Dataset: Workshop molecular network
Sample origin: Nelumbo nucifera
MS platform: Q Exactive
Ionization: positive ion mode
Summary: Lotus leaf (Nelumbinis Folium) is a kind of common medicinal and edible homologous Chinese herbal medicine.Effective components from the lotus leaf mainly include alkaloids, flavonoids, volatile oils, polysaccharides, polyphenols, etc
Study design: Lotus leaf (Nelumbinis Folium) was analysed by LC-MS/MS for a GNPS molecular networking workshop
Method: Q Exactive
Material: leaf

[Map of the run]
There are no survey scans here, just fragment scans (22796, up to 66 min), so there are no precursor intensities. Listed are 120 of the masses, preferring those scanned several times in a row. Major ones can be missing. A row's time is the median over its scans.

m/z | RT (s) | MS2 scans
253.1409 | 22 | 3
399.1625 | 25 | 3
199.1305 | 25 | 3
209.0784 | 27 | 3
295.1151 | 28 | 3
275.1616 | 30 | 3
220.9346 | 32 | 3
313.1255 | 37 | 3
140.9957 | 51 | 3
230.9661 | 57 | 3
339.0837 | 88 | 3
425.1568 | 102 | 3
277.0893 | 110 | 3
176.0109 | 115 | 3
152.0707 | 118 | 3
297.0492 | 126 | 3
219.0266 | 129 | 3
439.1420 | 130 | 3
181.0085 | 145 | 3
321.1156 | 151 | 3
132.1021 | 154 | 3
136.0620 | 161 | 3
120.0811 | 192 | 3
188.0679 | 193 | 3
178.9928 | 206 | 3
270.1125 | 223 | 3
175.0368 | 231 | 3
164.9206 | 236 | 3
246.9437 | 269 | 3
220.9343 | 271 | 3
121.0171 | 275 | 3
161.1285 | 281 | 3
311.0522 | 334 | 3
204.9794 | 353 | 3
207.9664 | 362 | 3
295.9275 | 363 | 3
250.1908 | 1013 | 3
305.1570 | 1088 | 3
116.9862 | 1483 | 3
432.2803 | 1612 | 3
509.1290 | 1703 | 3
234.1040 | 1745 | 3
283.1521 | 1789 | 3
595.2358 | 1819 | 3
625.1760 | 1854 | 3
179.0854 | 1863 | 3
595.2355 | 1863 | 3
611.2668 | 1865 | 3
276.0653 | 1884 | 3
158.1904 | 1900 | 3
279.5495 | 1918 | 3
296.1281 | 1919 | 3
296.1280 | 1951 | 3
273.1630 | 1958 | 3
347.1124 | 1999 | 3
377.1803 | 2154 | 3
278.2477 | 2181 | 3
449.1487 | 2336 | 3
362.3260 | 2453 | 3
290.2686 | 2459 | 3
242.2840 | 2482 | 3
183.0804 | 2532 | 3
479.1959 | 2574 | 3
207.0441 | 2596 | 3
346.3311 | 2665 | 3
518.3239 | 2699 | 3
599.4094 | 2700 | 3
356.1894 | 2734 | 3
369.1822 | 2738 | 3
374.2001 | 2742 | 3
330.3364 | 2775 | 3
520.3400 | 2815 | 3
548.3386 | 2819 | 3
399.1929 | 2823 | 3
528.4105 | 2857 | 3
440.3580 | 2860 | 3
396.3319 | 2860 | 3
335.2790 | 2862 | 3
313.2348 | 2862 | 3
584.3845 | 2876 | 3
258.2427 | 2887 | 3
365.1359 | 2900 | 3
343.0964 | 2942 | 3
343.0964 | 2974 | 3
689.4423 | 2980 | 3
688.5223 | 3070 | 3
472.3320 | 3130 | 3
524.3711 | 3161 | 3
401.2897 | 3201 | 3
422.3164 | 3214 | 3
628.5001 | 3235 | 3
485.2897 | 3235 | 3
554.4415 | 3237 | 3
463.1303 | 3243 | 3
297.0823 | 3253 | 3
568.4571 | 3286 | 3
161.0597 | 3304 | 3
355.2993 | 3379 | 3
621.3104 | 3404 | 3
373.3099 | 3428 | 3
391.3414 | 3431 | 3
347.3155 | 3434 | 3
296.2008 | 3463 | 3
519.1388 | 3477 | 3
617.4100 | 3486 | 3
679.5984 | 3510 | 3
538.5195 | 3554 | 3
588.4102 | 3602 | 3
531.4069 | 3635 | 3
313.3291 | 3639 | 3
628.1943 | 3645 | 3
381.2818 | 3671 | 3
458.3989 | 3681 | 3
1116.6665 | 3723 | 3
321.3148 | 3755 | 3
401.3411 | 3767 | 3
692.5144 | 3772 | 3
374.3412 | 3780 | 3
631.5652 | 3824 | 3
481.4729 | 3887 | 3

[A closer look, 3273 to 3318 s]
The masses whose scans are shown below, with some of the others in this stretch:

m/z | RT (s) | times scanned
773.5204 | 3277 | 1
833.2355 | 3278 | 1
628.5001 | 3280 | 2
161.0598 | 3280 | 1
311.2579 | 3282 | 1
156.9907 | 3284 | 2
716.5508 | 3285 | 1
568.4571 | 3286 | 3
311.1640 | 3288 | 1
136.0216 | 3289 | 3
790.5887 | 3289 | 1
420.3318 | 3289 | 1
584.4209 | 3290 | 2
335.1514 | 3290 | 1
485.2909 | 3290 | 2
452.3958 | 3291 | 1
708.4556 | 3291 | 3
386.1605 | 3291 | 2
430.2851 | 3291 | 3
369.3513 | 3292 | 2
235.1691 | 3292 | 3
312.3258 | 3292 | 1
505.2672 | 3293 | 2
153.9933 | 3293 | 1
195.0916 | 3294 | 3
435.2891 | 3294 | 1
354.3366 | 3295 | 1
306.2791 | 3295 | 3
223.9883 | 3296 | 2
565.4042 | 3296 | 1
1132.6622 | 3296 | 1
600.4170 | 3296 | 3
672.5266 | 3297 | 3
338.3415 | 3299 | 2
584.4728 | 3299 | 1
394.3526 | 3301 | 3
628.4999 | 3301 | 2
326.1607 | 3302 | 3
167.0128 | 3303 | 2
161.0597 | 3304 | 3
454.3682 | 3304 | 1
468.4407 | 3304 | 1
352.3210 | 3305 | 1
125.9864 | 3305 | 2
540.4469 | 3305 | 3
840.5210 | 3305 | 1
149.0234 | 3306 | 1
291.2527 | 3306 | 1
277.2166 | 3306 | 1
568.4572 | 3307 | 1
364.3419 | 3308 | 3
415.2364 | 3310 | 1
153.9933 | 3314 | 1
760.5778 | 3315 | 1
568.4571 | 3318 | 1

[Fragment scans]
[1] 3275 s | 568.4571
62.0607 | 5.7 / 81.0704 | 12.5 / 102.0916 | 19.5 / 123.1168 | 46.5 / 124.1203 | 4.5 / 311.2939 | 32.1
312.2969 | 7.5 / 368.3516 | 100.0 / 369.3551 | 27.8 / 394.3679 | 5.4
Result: Ion C33H62NO6+, likely [M+H]+ of C33H61NO6; structure open.
Candidates for C33H61NO6 [M+H]+, with the chance of each:
CCCCCCCCCCCCCCCCCC(=O)OCCN1C(C)(C)CC(OC(=O)CCC(=O)O)CC1(C)C (in silico) 0.21
none of these 0.79
Fragment ions:
394.3679 C25H48NO2+ loss of C8H14O4
368.3516 C23H46NO2+
311.2939 C20H39O2+
123.1168 C9H15+
102.0916 C5H12NO+
81.0704 C6H9+
62.0607 C2H8NO+

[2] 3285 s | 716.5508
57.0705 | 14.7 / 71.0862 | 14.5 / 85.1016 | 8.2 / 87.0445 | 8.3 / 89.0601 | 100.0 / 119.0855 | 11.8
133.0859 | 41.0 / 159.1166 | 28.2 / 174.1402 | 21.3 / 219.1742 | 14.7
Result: Ion C36H78NO12+, likely [M+NH4]+ of C36H74O12; structure open.
Candidates for C36H74O12 [M+NH4]+, with the chance of each:
CCCCCCCCCCCCCCOCCOCCOCCOCCOCCOCCOCCOCCOCCOCCOCCO 0.38
CCCCCCCCCCCCOCC(CC)OCCOCCOCCOCCOCCOCCOCCOCCOCCOCCO 0.10
CCCCCCCCCCCCOCCCCOCCOCCOCCOCCOCCOCCOCCOCCOCCOCCO 0.05
CCCCCCCCOCCOCCOCCOCCOCCOCCOCCOCCOCCOCCOCCOCCCCCC 0.05
CCCCCCCOCCOCCOCCOCCOCCOCCOCCOCCOCCOCCOCCOCCCCCCC 0.04
none of these 0.38
Fragment ions:
219.1742 C15H23O+
174.1402 C13H18+•
159.1166 C12H15+
133.0859 C6H13O3+
119.0855 C9H11+
89.0601 C4H9O2+
87.0445 C4H7O2+
85.1016 C6H13+
71.0862 C5H11+
57.0705 C4H9+

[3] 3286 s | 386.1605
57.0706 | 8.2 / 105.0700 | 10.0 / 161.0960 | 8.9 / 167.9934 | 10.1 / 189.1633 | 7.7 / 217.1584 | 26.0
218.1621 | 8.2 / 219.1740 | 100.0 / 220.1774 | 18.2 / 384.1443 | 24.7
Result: Tentatively CC(C)(C)c1cc(Cn2c(=S)sc3ccccc32)cc(C(C)(C)C)c1O or a related isomer (C22H27NOS2, [M+H]+).
Candidates for C22H27NOS2 [M+H]+, with the chance of each:
CC(C)(C)c1cc(Cn2c(=S)sc3ccccc32)cc(C(C)(C)C)c1O 0.21
CC(C)(C)c1cc(CSc2nc3ccccc3s2)cc(C(C)(C)C)c1O 0.06
CCC(C)c1cc(Cn2c(=S)sc3ccccc32)cc(C(C)CC)c1O 0.05
none of these 0.68
Fragment ions:
219.1740 C15H23O+ loss of C7H5NS2
217.1584 C15H21O+ loss of C7H7NS2
189.1633 C14H21+ loss of C8H7NOS2
167.9934 C7H6NS2+
161.0960 C11H13O+
105.0700 C8H9+
57.0706 C4H9+

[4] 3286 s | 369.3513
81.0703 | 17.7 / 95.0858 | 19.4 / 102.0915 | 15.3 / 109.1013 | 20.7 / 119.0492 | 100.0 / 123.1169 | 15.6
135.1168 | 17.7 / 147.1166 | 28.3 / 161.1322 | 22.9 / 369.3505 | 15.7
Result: Ion formula C27H45+; adduct and structure open. Class: Steroids and steroid derivatives.
Candidates, with the chance of each:
Cholesterol, CC(C)CCCC(C)C1CCC2C3CC=C4CC(O)CCC4(C)C3CCC12C as [M+H-H2O]+ 0.11
CC(C)CCCC(C)C1CCC2C3C=CC4=CCCCC4(C)C3CCC12C as [M+H]+ 0.09
Cholesta-3,5-diene, CC(C)CCCC(C)C1CCC2C3CC=C4C=CCCC4(C)C3CCC12C as [M+H]+ 0.06
none of these 0.74
Fragment ions:
369.3505 C27H45+ precursor
161.1322 C12H17+
147.1166 C11H15+
135.1168 C10H15+
123.1169 C9H15+
109.1013 C8H13+
95.0858 C7H11+
81.0703 C6H9+

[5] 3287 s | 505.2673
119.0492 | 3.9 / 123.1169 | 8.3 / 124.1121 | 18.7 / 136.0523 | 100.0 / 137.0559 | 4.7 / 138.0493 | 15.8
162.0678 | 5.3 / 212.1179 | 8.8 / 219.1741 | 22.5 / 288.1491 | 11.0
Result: By mass alone: 124.1121 C8H14N+, 123.1169 C9H15+. Tentative formulas, best first: C23H42N2O8P+, score 0.34. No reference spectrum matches.

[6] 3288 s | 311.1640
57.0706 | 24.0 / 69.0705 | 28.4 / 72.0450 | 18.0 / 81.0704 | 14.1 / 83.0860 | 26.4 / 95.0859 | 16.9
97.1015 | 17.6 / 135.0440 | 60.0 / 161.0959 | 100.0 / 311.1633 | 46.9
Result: Likely Avobenzone, COc1ccc(C(=O)CC(=O)c2ccc(C(C)(C)C)cc2)cc1 (C20H22O3, [M+H]+). Class: Linear 1,3-diarylpropanoids.
Candidates for C20H22O3 [M+H]+, with the chance of each:
Avobenzone, COc1ccc(C(=O)CC(=O)c2ccc(C(C)(C)C)cc2)cc1 0.82
1-(4-tert-butylphenyl)-3-(3-methoxyphenyl)propane-1,3-dione, COc1cccc(C(=O)CC(=O)c2ccc(C(C)(C)C)cc2)c1 0.05
none of these 0.13
Fragment ions:
311.1633 C20H23O3+ precursor
161.0959 C11H13O+ (*C(=O)c1ccc(C(C)(C)C)cc1)
135.0440 C8H7O2+ methylenedioxybenzyl or methoxybenzoyl
97.1015 C7H13+
95.0859 C7H11+
83.0860 C6H11+
81.0704 C6H9+
69.0705 C5H9+
57.0706 C4H9+ (*C(C)(C)C)

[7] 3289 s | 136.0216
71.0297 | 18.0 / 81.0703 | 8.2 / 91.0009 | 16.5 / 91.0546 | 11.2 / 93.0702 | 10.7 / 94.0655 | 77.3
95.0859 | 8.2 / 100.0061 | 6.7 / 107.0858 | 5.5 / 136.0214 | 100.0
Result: Tentative composition C7H6NS+. The call may need more than this one scan. Some main peaks are unassigned, so the spectrum may be mixed.

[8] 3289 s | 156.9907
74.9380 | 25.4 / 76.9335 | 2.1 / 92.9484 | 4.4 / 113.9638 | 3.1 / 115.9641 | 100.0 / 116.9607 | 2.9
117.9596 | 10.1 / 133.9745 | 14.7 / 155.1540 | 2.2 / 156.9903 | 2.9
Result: Reads as inorganic or metal-containing ion.

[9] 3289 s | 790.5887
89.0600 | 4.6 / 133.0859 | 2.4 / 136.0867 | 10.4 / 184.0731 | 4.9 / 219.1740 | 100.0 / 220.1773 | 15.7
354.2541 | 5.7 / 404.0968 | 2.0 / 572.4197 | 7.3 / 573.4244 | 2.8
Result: Tentative composition C39H84NO14+. The call may need more than this one scan.
Candidates for C39H80O14 [M+NH4]+, with the chance of each:
CCCCCCCCCCCCCOCCOCCOCCOCCOCCOCCOCCOCCOCCOCCOCCOCCOCCO 0.17
CC(C)CCCCCCCCCCOCCOCCOCCOCCOCCOCCOCCOCCOCCOCCOCCOCCOCCO 0.03
none of these 0.80
Fragment ions:
219.1740 C15H23O+
89.0600 C4H9O2+

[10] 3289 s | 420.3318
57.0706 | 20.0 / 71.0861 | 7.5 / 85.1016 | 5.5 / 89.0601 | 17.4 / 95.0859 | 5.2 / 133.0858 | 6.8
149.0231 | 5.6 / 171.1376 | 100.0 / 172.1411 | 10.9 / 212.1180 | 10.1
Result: Tentative composition C22H46NO6+. The call may need more than this one scan.
Candidates for C22H42O6 [M+NH4]+, with the chance of each:
Triethylene glycol bis(2-ethylhexanoate), CCCCC(CC)C(=O)OCCOCCOCCOC(=O)C(CC)CCCC 0.54
none of these 0.46
Fragment ions:
171.1376 C10H19O2+
95.0859 C7H11+
85.1016 C6H13+
71.0861 C5H11+
57.0706 C4H9+

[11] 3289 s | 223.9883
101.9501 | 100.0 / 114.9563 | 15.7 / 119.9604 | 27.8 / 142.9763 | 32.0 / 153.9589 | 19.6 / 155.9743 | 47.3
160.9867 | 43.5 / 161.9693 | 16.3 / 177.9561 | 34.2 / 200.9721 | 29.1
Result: Reads as inorganic or metal-containing ion.

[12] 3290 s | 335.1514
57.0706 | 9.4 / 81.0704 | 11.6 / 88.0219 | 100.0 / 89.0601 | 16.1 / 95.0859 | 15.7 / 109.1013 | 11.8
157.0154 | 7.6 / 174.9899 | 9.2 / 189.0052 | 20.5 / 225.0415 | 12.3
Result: By mass alone: 109.1013 C8H13+, 95.0859 C7H11+, 89.0601 C4H9O2+, 81.0704 C6H9+. Commonly read as 89.0601 (polyethylene glycol unit), though other structures fit. Formula: undetermined. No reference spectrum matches.

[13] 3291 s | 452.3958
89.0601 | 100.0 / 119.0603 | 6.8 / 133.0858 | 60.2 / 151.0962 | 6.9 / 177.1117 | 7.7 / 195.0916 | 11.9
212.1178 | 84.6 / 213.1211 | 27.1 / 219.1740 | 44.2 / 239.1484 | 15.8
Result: By mass alone: 133.0858 C6H13O3+, 119.0603 C7H7N2+, 89.0601 C4H9O2+. Commonly read as 133.0858 (polyethylene glycol unit), 89.0601 (polyethylene glycol unit), though other structures fit. Formula: undetermined. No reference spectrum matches.

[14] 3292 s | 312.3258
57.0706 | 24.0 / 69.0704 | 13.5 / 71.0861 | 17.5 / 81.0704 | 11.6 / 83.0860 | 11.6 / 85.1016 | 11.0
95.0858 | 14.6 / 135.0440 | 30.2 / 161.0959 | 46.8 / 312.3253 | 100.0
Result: Tentative composition C20H42NO+.
Fragment ions:
312.3253 C20H42NO+ precursor
95.0858 C7H11+
85.1016 C6H13+
83.0860 C6H11+
81.0704 C6H9+
71.0861 C5H11+
69.0704 C5H9+
57.0706 C4H9+

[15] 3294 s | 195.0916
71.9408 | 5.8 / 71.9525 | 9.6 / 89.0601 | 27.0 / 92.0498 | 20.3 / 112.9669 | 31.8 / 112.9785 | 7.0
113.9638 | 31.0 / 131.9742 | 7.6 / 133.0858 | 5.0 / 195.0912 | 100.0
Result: Reads as inorganic or metal-containing ion.

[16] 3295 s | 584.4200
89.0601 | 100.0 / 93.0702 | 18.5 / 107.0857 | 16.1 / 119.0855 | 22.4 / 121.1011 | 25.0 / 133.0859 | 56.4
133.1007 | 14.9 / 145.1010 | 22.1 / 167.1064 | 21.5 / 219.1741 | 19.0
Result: By mass alone: 145.1010 C11H13+, 133.0859 C6H13O3+, 121.1011 C9H13+, 119.0855 C9H11+, 107.0857 C8H11+, 93.0702 C7H9+, 89.0601 C4H9O2+. Commonly read as 133.0859 (polyethylene glycol unit), 89.0601 (polyethylene glycol unit), though other structures fit. Formula: undetermined. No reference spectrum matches.

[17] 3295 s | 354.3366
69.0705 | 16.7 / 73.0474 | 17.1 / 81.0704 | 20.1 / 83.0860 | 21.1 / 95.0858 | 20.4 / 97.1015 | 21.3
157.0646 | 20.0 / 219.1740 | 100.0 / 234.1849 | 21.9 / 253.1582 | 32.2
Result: Ion C22H44NO2+, likely [M+NH4]+ of C22H40O2; structure open. Some main peaks are unassigned, so the spectrum may be mixed.

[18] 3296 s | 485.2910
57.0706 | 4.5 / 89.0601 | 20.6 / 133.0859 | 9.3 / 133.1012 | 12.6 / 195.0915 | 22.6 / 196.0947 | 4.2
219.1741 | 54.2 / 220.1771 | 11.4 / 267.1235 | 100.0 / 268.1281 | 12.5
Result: By mass alone: 133.1012 C10H13+, 133.0859 C6H13O3+, 89.0601 C4H9O2+. Commonly read as 89.0601 (polyethylene glycol unit), though other structures fit. Formula: undetermined. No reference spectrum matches.

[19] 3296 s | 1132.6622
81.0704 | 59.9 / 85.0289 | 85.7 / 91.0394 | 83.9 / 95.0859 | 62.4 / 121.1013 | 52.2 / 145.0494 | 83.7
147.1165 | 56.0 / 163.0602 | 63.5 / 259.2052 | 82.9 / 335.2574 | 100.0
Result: By mass alone: 163.0602 C6H11O5+, 147.1165 C11H15+, 121.1013 C9H13+, 95.0859 C7H11+, 91.0394 C3H7O3+, 85.0289 C4H5O2+, 81.0704 C6H9+. Commonly read as 163.0602 (hexose oxonium), though other structures fit. Formula: undetermined. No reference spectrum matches.

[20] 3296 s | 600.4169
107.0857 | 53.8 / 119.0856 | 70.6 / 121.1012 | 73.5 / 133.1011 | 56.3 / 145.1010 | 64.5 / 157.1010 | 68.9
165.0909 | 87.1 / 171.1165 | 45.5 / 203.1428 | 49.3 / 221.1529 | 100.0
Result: By mass alone: 171.1165 C13H15+, 157.1010 C12H13+, 145.1010 C11H13+, 133.1011 C10H13+, 121.1012 C9H13+, 119.0856 C9H11+, 107.0857 C8H11+. Formula: undetermined. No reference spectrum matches.

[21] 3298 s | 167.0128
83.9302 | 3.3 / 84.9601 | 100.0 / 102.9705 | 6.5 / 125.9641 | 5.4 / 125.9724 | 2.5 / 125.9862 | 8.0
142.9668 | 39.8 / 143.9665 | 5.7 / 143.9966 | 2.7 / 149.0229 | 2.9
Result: Reads as inorganic or metal-containing ion.

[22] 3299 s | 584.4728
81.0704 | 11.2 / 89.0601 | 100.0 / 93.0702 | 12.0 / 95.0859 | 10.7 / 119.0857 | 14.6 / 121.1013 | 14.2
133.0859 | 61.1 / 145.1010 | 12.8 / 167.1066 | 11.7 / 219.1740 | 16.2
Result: Tentative composition C30H66NO9+. The call may need more than this one scan.
Candidates for C30H62O9 [M+NH4]+, with the chance of each:
CCCCCCCCCCCCCCOCCOCCOCCOCCOCCOCCOCCOCCO 0.19
none of these 0.81
Fragment ions:
219.1740 C15H23O+
167.1066 C10H15O2+
145.1010 C11H13+
133.0859 C6H13O3+
121.1013 C9H13+
119.0857 C9H11+
95.0859 C7H11+
93.0702 C7H9+
89.0601 C4H9O2+
81.0704 C6H9+

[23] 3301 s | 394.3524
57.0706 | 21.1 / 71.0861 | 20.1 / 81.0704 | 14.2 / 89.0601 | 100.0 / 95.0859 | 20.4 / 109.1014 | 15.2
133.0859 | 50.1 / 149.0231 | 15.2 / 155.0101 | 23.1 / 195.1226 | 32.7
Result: Tentative composition C21H48NO5+.
Candidates for C21H44O5 [M+NH4]+, with the chance of each:
2-[2-[2-(2-tridecoxyethoxy)ethoxy]ethoxy]ethanol, CCCCCCCCCCCCCOCCOCCOCCOCCO 0.14
2-[2-[2-(2-tridecan-7-yloxyethoxy)ethoxy]ethoxy]ethanol, CCCCCCC(CCCCCC)OCCOCCOCCOCCO 0.04
CCCCCCCCCCCC(C)OCCOCCOCCOCCO (in silico) 0.04
none of these 0.78
Fragment ions:
195.1226 C8H19O5+ loss of C13H29N
109.1014 C8H13+
95.0859 C7H11+
81.0704 C6H9+
71.0861 C5H11+
57.0706 C4H9+

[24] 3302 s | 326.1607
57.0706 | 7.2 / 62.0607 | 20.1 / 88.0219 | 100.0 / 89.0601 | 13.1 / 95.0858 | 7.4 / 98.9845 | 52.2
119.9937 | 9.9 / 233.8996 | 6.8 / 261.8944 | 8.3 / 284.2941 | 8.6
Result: Tentatively CN(C)C(=S)Sc1cc(C(C)(C)C)c(O)c(C(C)(C)C)c1 or a related isomer (C17H27NOS2, [M+H]+).
Candidates for C17H27NOS2 [M+H]+, with the chance of each:
CN(C)C(=S)Sc1cc(C(C)(C)C)c(O)c(C(C)(C)C)c1 0.28
none of these 0.72
Fragment ions:
119.9937 C3H6NS2+
95.0858 C7H11+
88.0219 C3H6NS+
62.0607 C2H8NO+
57.0706 C4H9+

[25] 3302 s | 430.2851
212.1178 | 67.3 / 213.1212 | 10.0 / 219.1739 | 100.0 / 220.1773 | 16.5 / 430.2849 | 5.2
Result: Tentative composition C28H36N3O+.
Candidates for C28H35N3O [M+H]+, with the chance of each:
CC(C)(C)c1cc(CNC(=Nc2ccccc2)Nc2ccccc2)cc(C(C)(C)C)c1O (in silico) 0.13
none of these 0.87
Fragment ions:
430.2849 C28H36N3O+ precursor
219.1739 C15H23O+
212.1178 C13H14N3+

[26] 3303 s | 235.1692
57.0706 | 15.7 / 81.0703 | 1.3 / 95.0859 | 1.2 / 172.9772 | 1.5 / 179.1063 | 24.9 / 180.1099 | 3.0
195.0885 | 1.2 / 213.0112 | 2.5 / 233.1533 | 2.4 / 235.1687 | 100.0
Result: Tentatively 3,5-Ditert-butyl-4-hydroxybenzaldehyde, CC(C)(C)c1cc(C=O)cc(C(C)(C)C)c1O or a related isomer (C15H22O2, [M+H]+).
Candidates for C15H22O2 [M+H]+, with the chance of each:
3,5-Ditert-butyl-4-hydroxybenzaldehyde, CC(C)(C)c1cc(C=O)cc(C(C)(C)C)c1O 0.42
3,5-Di-tert-butylsalicylaldehyde, CC(C)(C)c1cc(C=O)c(O)c(C(C)(C)C)c1 0.06
none of these 0.52
Fragment ions:
235.1687 C15H23O2+ precursor
179.1063 C11H15O2+ loss of C4H8
95.0859 C7H11+ loss of C8H12O2
81.0703 C6H9+ loss of C9H14O2
57.0706 C4H9+ loss of C11H14O2

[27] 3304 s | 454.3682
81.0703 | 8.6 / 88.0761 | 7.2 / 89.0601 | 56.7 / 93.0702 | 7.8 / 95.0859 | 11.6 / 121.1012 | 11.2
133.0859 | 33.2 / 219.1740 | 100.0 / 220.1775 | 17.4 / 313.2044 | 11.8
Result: Tentative composition C30H48NO2+.
Fragment ions:
313.2044 C20H27NO2+•
219.1740 C15H23O+
121.1012 C9H13+
95.0859 C7H11+
93.0702 C7H9+
88.0761 C4H10NO+
81.0703 C6H9+

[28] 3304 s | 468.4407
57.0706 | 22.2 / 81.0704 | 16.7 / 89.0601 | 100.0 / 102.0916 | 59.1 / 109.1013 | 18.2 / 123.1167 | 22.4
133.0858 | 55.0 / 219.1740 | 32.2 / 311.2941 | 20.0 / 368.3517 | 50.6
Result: Tentative composition C29H58NO3+.
Fragment ions:
368.3517 C23H46NO2+ loss of C6H12O
311.2941 C20H39O2+ loss of C9H19NO
219.1740 C15H23O+
123.1167 C9H15+
109.1013 C8H13+
102.0916 C5H12NO+
81.0704 C6H9+
57.0706 C4H9+

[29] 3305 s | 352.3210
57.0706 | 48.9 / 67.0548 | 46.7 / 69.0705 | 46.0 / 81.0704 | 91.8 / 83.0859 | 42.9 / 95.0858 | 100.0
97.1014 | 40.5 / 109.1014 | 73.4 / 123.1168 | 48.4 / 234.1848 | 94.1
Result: Ion formula C22H42NO2+; adduct and structure open.
Fragment ions:
123.1168 C9H15+
109.1014 C8H13+
97.1014 C7H13+
95.0858 C7H11+
83.0859 C6H11+
81.0704 C6H9+
69.0705 C5H9+
67.0548 C5H7+
57.0706 C4H9+

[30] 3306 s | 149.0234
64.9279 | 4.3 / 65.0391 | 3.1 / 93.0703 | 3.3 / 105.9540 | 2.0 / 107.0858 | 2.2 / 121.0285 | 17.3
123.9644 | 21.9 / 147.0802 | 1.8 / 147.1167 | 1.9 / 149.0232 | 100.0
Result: Tentative composition C8H5O3+.

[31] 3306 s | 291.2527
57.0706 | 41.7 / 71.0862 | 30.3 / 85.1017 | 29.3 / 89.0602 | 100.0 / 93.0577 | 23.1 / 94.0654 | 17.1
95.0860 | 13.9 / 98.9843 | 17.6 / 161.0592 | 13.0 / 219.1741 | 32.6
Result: Ion C16H35O4+, likely [M+H]+ of C16H34O4; structure open.
Candidates for C16H34O4 [M+H]+, with the chance of each:
2-[2-(2-decoxyethoxy)ethoxy]ethanol, CCCCCCCCCCOCCOCCOCCO 0.20
2-[2-[2-(3-methylnonoxy)ethoxy]ethoxy]ethanol, CCCCCCC(C)CCOCCOCCOCCO 0.05
2-[2-[2-(7-methylnonoxy)ethoxy]ethoxy]ethanol, CCC(C)CCCCCCOCCOCCOCCO 0.04
2-[2-[2-(4-methylnonoxy)ethoxy]ethoxy]ethanol, CCCCCC(C)CCCOCCOCCOCCO 0.03
2-[2-[2-(2-methylnonoxy)ethoxy]ethoxy]ethanol, CCCCCCCC(C)COCCOCCOCCO 0.03
none of these 0.65
Fragment ions:
95.0860 C7H11+
85.1017 C6H13+
71.0862 C5H11+
57.0706 C4H9+

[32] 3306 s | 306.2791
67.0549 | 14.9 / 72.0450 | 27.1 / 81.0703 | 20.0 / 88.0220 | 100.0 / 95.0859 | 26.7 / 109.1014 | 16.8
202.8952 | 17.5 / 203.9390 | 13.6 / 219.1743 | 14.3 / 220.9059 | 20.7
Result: Ion formula C20H36NO+; adduct and structure open. Some main peaks are unassigned, so the spectrum may be mixed.

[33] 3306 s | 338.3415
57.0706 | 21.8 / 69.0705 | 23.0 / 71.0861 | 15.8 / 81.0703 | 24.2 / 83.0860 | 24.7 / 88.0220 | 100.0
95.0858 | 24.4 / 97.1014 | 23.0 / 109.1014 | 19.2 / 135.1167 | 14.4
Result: Ion formula C22H44NO+; adduct and structure open. Class: Fatty Acyls.
Fragment ions:
135.1167 C10H15+
109.1014 C8H13+
97.1014 C7H13+
95.0858 C7H11+
83.0860 C6H11+
81.0703 C6H9+
71.0861 C5H11+
69.0705 C5H9+
57.0706 C4H9+

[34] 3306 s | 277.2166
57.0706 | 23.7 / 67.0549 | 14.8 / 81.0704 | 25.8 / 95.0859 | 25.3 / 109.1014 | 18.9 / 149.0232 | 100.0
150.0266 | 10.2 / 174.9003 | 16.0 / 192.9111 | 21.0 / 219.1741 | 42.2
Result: Ion formula C18H29O2+; adduct and structure open.
Fragment ions:
219.1741 C15H23O+ loss of C3H6O
109.1014 C8H13+ loss of C10H16O2
95.0859 C7H11+ loss of C11H18O2
81.0704 C6H9+ loss of C12H20O2
67.0549 C5H7+
57.0706 C4H9+

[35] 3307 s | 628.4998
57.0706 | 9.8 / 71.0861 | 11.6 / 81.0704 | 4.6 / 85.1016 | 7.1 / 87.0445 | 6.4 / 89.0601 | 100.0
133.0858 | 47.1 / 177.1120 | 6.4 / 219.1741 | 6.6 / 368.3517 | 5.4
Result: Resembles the [M+NH4]+ spectrum of Polidocanol (CCCCCCCCCCCCOCCOCCOCCOCCOCCOCCOCCOCCOCCO, m/z 600.4681); the precursor differs by +C2H4. Likely C32H66O10, observed as [M+NH4]+. Treat the relationship as a lead only.
Fragment ions:
177.1120 C8H17O4+
133.0858 C6H13O3+
89.0601 C4H9O2+
87.0445 C4H7O2+
85.1016 C6H13+
71.0861 C5H11+
57.0706 C4H9+

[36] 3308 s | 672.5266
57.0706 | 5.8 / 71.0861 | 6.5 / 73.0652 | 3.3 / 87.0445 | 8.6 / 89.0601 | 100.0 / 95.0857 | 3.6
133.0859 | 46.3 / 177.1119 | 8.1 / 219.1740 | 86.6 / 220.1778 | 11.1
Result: Tentative composition C34H74NO11+. The call may need more than this one scan.
Candidates for C34H70O11 [M+NH4]+, with the chance of each:
CCCCCCCCCCOCC(C)OCC(C)OCC(C)OCC(C)OCCOCCOCCOCCOCCOCCO (in silico) 0.10
none of these 0.90
Fragment ions:
219.1740 C15H23O+
177.1119 C8H17O4+
133.0859 C6H13O3+
89.0601 C4H9O2+
87.0445 C4H7O2+
71.0861 C5H11+
57.0706 C4H9+

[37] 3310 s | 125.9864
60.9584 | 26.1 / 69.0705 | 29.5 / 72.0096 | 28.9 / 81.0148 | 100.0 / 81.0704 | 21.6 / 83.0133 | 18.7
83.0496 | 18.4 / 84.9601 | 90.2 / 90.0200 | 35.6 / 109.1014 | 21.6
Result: Formula: undetermined. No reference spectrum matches.

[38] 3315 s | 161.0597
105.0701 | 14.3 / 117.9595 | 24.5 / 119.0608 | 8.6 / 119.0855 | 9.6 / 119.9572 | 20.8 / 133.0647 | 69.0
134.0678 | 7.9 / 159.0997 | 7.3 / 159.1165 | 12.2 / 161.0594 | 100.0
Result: Tentative composition C10H9O2+.

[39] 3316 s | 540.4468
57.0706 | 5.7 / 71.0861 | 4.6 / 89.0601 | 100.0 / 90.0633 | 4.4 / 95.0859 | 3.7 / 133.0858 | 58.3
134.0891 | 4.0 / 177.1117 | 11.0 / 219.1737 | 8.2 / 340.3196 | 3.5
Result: Ion C28H62NO8+, likely [M+NH4]+ of C28H58O8; structure open.
Candidates for C28H58O8 [M+NH4]+, with the chance of each:
CCCCCCCCCCCCCCOCCOCCOCCOCCOCCOCCOCCO 0.21
CCCCCCCCCCCCC(C)OCCOCCOCCOCCOCCOCCOCCO (in silico) 0.08
none of these 0.71
Fragment ions:
219.1737 C15H23O+
71.0861 C5H11+
57.0706 C4H9+

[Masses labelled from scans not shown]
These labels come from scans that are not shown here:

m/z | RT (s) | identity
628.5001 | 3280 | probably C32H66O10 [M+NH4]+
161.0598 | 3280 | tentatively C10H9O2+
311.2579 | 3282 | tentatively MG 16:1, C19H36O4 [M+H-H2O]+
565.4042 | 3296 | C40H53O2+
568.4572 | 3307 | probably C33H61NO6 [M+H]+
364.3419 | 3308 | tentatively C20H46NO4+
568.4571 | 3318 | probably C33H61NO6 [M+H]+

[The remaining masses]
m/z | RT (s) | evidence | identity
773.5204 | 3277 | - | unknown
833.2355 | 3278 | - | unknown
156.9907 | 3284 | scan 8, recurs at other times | probably an inorganic or metal-containing ion (perhaps background, or a peak's tail)
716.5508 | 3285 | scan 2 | probably C36H74O12 [M+NH4]+
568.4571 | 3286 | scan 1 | probably C33H61NO6 [M+H]+
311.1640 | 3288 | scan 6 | likely Avobenzone, C20H22O3 [M+H]+
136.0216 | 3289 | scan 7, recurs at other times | tentatively C7H6NS+ (the spectrum may be mixed) (perhaps background, or a peak's tail)
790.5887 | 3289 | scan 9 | tentatively C39H84NO14+
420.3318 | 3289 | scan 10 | tentatively C22H46NO6+
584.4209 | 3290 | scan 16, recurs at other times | unknown (perhaps background, or a peak's tail)
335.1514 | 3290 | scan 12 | unknown
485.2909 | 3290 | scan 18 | unknown
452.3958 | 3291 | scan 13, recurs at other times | unknown (perhaps background, or a peak's tail)
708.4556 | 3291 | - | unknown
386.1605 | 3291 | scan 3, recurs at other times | tentatively CC(C)(C)c1cc(Cn2c(=S)sc3ccccc32)cc(C(C)(C)C)c1O or an isomer, C22H27NOS2 [M+H]+ (perhaps background, or a peak's tail)
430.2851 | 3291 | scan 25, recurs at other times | tentatively C28H36N3O+ (perhaps background, or a peak's tail)
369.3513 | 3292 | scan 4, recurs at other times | C27H45+ (perhaps background, or a peak's tail)
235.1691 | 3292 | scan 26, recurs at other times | tentatively 3,5-Ditert-butyl-4-hydroxybenzaldehyde or an isomer, C15H22O2 [M+H]+, usually a lab contaminant (perhaps background, or a peak's tail)
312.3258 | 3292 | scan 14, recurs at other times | tentatively C20H42NO+ (perhaps background, or a peak's tail)
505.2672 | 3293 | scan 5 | unknown
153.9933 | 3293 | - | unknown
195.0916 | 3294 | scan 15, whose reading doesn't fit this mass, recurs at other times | unknown (perhaps background, or a peak's tail)
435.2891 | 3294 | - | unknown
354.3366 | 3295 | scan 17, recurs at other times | probably C22H40O2 [M+NH4]+ (the spectrum may be mixed) (perhaps background, or a peak's tail)
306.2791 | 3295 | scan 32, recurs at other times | probably C20H36NO+ (the spectrum may be mixed) (perhaps background, or a peak's tail)
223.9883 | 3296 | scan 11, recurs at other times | probably an inorganic or metal-containing ion (perhaps background, or a peak's tail)
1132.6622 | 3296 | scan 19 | unknown
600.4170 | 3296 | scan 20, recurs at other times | unknown (perhaps background, or a peak's tail)
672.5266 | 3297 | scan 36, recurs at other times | tentatively C34H74NO11+ (perhaps background, or a peak's tail)
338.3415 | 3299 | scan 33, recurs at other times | C22H44NO+ (perhaps background, or a peak's tail)
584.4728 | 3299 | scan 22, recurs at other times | tentatively C30H66NO9+ (perhaps background, or a peak's tail)
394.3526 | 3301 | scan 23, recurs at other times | tentatively C21H48NO5+ (perhaps background, or a peak's tail)
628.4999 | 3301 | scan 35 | probably C32H66O10 [M+NH4]+
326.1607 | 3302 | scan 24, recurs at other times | tentatively CN(C)C(=S)Sc1cc(C(C)(C)C)c(O)c(C(C)(C)C)c1 or an isomer, C17H27NOS2 [M+H]+ (perhaps background, or a peak's tail)
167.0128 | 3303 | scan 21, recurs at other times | probably an inorganic or metal-containing ion (perhaps background, or a peak's tail)
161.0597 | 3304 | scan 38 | tentatively C10H9O2+
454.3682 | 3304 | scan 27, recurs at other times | tentatively C30H48NO2+ (perhaps background, or a peak's tail)
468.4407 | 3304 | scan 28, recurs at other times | tentatively C29H58NO3+ (perhaps background, or a peak's tail)
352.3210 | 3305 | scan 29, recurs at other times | C22H42NO2+ (perhaps background, or a peak's tail)
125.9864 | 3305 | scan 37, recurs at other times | unknown (perhaps background, or a peak's tail)
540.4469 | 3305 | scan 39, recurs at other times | probably C28H58O8 [M+NH4]+ (perhaps background, or a peak's tail)
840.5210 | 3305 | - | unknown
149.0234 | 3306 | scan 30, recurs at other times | tentatively C8H5O3+ (perhaps background, or a peak's tail)
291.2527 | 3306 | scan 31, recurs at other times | probably C16H34O4 [M+H]+ (perhaps background, or a peak's tail)
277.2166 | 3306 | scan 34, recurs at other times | C18H29O2+ (perhaps background, or a peak's tail)
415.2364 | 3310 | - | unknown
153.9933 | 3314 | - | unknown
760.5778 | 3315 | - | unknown